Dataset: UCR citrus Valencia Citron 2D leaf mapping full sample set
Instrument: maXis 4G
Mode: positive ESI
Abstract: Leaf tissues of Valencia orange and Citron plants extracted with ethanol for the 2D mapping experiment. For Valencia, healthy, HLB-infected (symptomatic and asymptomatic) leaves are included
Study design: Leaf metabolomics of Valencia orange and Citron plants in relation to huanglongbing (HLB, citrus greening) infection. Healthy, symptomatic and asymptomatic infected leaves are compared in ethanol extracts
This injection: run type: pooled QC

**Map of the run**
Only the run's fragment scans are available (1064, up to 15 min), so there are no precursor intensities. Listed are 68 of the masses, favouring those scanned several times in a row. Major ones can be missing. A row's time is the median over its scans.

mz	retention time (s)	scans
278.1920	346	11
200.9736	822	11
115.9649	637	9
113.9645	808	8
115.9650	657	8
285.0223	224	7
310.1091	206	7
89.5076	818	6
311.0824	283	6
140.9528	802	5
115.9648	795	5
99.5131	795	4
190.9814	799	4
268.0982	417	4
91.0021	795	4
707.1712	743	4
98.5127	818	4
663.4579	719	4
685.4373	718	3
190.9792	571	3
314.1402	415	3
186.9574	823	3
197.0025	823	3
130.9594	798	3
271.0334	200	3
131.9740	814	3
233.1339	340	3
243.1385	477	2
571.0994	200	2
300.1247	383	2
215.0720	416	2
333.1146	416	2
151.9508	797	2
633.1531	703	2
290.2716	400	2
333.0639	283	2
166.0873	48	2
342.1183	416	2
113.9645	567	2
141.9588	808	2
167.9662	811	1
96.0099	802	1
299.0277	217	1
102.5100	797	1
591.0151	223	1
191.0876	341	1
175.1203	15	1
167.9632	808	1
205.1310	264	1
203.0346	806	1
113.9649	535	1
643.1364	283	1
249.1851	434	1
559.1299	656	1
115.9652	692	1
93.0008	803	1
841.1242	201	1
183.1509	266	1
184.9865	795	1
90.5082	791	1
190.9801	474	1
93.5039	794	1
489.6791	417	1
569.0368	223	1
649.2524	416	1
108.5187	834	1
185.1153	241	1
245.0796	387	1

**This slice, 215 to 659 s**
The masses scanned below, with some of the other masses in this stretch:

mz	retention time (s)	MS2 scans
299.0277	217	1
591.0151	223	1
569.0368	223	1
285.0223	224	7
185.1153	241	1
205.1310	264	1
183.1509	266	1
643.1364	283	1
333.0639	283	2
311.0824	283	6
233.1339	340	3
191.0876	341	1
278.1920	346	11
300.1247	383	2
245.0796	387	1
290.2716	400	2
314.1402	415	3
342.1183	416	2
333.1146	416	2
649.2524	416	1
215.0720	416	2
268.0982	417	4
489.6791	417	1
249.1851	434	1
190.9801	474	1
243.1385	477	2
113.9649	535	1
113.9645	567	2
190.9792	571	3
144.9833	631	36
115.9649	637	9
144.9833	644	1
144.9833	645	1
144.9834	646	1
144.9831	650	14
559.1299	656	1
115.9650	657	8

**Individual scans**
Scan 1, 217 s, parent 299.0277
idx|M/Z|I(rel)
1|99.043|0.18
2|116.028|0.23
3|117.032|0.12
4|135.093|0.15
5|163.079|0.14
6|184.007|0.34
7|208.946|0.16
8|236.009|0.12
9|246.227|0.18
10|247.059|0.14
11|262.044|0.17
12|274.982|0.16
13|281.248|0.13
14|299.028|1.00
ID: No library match. Formula: undetermined.

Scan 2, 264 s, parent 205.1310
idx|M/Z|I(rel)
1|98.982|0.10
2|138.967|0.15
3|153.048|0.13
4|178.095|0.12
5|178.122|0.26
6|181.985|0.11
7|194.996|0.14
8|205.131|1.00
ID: Ion formula C10H18N2NaO+; adduct and structure open. Another ion of the same compound would help confirm this.

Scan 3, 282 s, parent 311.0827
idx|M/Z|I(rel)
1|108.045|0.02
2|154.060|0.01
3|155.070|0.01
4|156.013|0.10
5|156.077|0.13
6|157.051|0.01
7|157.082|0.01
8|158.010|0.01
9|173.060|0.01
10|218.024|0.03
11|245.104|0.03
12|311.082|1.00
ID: Neutral formula C12H14N4O4S ([M+H]+); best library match Sulfadimethoxine, SMILES COc1cc(NS(=O)(=O)c2ccc(N)cc2)nc(OC)n1.
Peaks:
m/z 108.045 C6H6NO+
m/z 245.104 C12H13N4O2+
m/z 311.082 C12H15N4O4S+ precursor

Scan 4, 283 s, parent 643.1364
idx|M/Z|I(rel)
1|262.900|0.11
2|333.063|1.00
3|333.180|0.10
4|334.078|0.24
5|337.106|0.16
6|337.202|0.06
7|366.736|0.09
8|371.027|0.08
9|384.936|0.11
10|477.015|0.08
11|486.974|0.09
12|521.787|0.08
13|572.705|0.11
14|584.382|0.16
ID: Elutes with scan 3, and the two masses fit one molecule, C12H14N4O4S, as [M+H]+ there and [2M+Na]+ here. Likely Sulfadimethoxine, COc1cc(NS(=O)(=O)c2ccc(N)cc2)nc(OC)n1 (C12H14N4O4S, [2M+Na]+). Another ion of the same compound would help confirm this. Estimated probability 0.74.
Peaks:
m/z 337.202 C20H25N4O+
m/z 486.974 C15H8N6NaO8S2+

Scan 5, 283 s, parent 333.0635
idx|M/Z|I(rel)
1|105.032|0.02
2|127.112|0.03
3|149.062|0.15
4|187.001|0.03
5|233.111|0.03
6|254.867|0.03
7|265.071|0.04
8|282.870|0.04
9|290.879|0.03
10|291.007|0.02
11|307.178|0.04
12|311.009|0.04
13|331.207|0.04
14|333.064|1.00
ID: Comes out with scan 3, and the two masses fit one molecule, C12H14N4O4S, as [M+H]+ there and [M+Na]+ here. The ion is then C12H14N4NaO4S+.

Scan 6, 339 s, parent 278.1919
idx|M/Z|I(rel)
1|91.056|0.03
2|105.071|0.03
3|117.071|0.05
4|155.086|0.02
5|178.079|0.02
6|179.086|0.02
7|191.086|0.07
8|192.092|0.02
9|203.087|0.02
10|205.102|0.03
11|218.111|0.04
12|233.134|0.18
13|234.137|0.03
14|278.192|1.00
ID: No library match. Formula: undetermined. Mass differences fit C2H7N to 233.134.

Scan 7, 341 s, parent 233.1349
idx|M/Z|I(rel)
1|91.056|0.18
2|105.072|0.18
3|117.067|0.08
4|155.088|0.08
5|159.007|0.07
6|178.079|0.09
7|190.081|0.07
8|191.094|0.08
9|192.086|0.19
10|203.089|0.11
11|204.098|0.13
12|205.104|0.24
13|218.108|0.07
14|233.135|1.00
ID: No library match. Formula: undetermined. Mass differences fit C2H4 to 205.104, C6H6 to 155.088.

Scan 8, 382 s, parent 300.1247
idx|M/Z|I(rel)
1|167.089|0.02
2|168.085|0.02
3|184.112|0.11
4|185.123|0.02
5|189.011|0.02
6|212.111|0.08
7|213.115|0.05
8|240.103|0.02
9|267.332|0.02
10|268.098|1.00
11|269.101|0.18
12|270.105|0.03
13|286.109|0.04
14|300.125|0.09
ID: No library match. Candidate ion formulas, none certain: C14H22NO4S+, score 0.10. Mass differences fit CH4O to 268.098.

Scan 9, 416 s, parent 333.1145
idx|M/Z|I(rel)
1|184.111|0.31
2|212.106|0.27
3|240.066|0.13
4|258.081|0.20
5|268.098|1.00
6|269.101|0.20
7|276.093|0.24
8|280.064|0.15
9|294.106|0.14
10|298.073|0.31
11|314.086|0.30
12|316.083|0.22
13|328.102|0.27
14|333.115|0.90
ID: Reads as metal adduct ion. Estimated probability 0.62.

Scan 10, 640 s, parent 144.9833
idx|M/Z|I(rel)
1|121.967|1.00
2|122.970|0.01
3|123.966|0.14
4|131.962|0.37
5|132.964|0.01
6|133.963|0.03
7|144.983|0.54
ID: Best ion formula, uncertain: C5H2N2NaS+. A better scan would help confirm this. Much of the strong signal is not assigned to this ion.

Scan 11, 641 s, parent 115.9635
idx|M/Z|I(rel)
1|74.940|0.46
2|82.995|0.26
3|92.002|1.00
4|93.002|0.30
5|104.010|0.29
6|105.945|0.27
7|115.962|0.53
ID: Reads as inorganic or metal-containing ion. A better scan would help confirm this. Estimated probability 0.64.

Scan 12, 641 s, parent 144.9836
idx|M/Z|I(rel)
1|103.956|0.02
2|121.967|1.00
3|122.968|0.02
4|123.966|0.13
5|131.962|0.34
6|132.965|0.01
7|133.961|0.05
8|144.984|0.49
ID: Best ion formula, uncertain: C5H2N2NaS+. A better scan would help confirm this. Much of the strong signal is not assigned to this ion.

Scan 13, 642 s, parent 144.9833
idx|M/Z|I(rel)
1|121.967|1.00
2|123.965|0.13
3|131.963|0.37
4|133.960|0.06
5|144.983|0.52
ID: Best ion formula, uncertain: C5H2N2NaS+. A better scan would help confirm this. Much of the strong signal is not assigned to this ion.

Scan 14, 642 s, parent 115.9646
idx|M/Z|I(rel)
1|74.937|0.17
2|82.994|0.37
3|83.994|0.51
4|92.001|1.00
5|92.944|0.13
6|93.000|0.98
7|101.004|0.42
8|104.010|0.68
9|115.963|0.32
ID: Reads as inorganic or metal-containing ion. A better scan would help confirm this. Estimated probability 0.57.

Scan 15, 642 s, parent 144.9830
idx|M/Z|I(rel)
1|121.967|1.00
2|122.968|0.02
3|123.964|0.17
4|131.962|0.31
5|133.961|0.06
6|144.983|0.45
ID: Best ion formula, uncertain: C5H2N2NaS+. A better scan would help confirm this. Much of the strong signal is not assigned to this ion.

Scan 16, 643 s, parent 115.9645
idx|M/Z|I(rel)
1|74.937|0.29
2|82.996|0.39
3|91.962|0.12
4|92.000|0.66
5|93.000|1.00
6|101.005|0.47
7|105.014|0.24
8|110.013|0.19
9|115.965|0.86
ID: Reads as inorganic or metal-containing ion. A better scan would help confirm this. Estimated probability 0.56.

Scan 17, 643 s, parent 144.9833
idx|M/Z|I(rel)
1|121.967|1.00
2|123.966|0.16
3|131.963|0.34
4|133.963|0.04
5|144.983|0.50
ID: Best ion formula, uncertain: C5H2N2NaS+. A better scan would help confirm this. Much of the strong signal is not assigned to this ion.

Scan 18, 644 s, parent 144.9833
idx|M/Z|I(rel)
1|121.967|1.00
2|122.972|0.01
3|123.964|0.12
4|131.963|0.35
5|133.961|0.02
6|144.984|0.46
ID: Best ion formula, uncertain: C5H2N2NaS+. A better scan would help confirm this. Much of the strong signal is not assigned to this ion.

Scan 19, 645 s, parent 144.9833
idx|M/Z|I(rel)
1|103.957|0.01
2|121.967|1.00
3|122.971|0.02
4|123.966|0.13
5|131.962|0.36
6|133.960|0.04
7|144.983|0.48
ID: Best ion formula, uncertain: C5H2N2NaS+. A better scan would help confirm this. Much of the strong signal is not assigned to this ion.

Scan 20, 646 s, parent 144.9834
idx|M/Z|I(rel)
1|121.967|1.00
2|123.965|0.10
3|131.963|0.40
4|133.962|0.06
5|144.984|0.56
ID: Best ion formula, uncertain: C5H2N2NaS+. A better scan would help confirm this. Much of the strong signal is not assigned to this ion.

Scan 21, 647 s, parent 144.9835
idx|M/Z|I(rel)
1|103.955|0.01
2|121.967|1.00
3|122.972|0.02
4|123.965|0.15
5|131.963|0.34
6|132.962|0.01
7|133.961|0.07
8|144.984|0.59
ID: Best ion formula, uncertain: C5H2N2NaS+. A better scan would help confirm this. Much of the strong signal is not assigned to this ion.

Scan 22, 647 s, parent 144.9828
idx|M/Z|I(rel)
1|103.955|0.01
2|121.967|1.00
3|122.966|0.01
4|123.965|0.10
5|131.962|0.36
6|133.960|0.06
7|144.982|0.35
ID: Best ion formula, uncertain: C5H2N2NaS+. A better scan would help confirm this. Much of the strong signal is not assigned to this ion.

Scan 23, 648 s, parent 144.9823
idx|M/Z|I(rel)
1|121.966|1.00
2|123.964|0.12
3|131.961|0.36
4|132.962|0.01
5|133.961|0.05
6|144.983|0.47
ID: Reads as inorganic or metal-containing ion. Estimated probability 0.80.

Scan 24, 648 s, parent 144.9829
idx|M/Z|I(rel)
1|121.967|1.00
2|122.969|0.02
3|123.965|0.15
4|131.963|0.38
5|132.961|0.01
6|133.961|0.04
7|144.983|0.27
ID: Best ion formula, uncertain: C5H2N2NaS+. A better scan would help confirm this. Much of the strong signal is not assigned to this ion.

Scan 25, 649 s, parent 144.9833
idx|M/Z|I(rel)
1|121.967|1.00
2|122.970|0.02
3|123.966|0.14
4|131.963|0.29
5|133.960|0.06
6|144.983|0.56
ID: Best ion formula, uncertain: C5H2N2NaS+. A better scan would help confirm this. Much of the strong signal is not assigned to this ion.

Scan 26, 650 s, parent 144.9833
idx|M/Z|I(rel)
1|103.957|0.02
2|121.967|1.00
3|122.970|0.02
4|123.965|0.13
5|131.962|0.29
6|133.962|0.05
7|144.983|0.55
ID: Best ion formula, uncertain: C5H2N2NaS+. A better scan would help confirm this. Much of the strong signal is not assigned to this ion.

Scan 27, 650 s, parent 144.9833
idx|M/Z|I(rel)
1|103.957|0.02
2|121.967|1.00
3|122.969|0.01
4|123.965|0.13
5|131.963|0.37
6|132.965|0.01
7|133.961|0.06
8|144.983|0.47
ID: Best ion formula, uncertain: C5H2N2NaS+. A better scan would help confirm this. Much of the strong signal is not assigned to this ion.

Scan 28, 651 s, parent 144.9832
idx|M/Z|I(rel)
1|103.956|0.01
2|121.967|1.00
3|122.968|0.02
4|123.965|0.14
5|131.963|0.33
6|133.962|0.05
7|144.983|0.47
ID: Best ion formula, uncertain: C5H2N2NaS+. A better scan would help confirm this. Much of the strong signal is not assigned to this ion.

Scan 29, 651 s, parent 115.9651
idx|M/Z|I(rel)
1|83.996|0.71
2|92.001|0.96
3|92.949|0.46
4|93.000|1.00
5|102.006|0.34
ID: Reads as inorganic or metal-containing ion. A better scan would help confirm this. Estimated probability 0.52.

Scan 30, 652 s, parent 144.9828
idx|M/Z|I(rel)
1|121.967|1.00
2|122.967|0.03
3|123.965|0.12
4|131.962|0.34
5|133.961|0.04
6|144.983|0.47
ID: Best ion formula, uncertain: C5H2N2NaS+. A better scan would help confirm this. Much of the strong signal is not assigned to this ion.

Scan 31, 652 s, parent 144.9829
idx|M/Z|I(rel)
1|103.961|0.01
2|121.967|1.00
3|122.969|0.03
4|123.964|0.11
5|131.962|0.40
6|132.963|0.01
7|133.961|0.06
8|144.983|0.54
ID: Best ion formula, uncertain: C5H2N2NaS+. A better scan would help confirm this. Much of the strong signal is not assigned to this ion.

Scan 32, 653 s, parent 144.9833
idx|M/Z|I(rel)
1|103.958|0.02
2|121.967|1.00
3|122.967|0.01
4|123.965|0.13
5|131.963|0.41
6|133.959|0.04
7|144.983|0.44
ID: Best ion formula, uncertain: C5H2N2NaS+. A better scan would help confirm this. Much of the strong signal is not assigned to this ion.

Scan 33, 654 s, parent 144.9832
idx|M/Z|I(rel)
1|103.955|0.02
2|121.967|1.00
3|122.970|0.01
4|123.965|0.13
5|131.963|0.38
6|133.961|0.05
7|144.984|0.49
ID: Best ion formula, uncertain: C5H2N2NaS+. A better scan would help confirm this. Much of the strong signal is not assigned to this ion.

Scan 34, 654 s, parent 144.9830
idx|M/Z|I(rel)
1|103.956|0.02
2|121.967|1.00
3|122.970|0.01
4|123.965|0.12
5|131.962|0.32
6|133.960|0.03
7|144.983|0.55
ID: Best ion formula, uncertain: C5H2N2NaS+. A better scan would help confirm this. Much of the strong signal is not assigned to this ion.

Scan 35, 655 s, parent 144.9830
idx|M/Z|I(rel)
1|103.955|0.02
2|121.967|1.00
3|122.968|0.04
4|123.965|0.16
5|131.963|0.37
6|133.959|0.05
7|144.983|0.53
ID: Best ion formula, uncertain: C5H2N2NaS+. A better scan would help confirm this. Much of the strong signal is not assigned to this ion.

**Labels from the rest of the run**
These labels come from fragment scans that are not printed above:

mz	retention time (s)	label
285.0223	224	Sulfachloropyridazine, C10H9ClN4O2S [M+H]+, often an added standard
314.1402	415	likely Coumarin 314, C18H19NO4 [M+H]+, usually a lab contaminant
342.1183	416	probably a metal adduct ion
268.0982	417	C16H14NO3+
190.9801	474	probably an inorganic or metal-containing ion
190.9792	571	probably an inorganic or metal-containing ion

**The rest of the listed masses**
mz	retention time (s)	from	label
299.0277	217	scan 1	unlabelled
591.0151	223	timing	probably [2M+Na]+ of the molecule that gives 285.0223 (Sulfachloropyridazine), often an added standard
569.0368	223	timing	probably [2M+H]+ of the molecule that gives 285.0223 (Sulfachloropyridazine), often an added standard
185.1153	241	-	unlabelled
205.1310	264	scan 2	probably C10H18N2NaO+
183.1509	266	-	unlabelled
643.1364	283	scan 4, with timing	probably [2M+Na]+ of the molecule that gives 311.0824 (putatively Sulfadimethoxine), often an added standard
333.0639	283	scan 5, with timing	probably [M+Na]+ of the molecule that gives 311.0824 (putatively Sulfadimethoxine), often an added standard
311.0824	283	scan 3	putatively Sulfadimethoxine, C12H14N4O4S [M+H]+, often an added standard
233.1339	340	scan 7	unlabelled
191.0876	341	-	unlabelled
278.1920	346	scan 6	unlabelled
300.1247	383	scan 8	unlabelled
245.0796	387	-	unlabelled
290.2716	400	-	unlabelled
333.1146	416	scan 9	probably a metal adduct ion
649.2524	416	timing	probably [2M+Na]+ of the molecule that gives 314.1402 (likely Coumarin 314), usually a lab contaminant
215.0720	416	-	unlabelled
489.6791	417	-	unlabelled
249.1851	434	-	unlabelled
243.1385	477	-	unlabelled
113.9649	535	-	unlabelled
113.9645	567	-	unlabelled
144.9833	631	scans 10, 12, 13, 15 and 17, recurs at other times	tentatively C5H2N2NaS+ (the spectrum may be mixed) (perhaps background, or a peak's tail)
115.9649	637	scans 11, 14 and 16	probably an inorganic or metal-containing ion
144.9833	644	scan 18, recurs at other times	tentatively C5H2N2NaS+ (the spectrum may be mixed) (perhaps background, or a peak's tail)
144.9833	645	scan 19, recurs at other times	tentatively C5H2N2NaS+ (the spectrum may be mixed) (perhaps background, or a peak's tail)
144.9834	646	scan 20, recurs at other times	tentatively C5H2N2NaS+ (the spectrum may be mixed) (perhaps background, or a peak's tail)
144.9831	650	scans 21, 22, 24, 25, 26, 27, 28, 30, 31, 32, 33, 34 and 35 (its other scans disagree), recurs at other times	tentatively C5H2N2NaS+ (the spectrum may be mixed) (perhaps background, or a peak's tail)
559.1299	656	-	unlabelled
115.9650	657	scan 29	probably an inorganic or metal-containing ion

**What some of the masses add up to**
- At 224 s, 3 masses probably come from one molecule, Sulfachloropyridazine (C10H9ClN4O2S), often an added standard: 285.0223 [M+H]+, 569.0368 [2M+H]+ and 591.0151 [2M+Na]+.
- At 283 s, 3 masses probably come from one molecule, putatively Sulfadimethoxine (C12H14N4O4S), often an added standard: 311.0824 [M+H]+, 333.0639 [M+Na]+ and 643.1364 [2M+Na]+.
- At 415 s, 2 masses probably come from one molecule, likely Coumarin 314 (C18H19NO4), usually a lab contaminant: 314.1402 [M+H]+ and 649.2524 [2M+Na]+.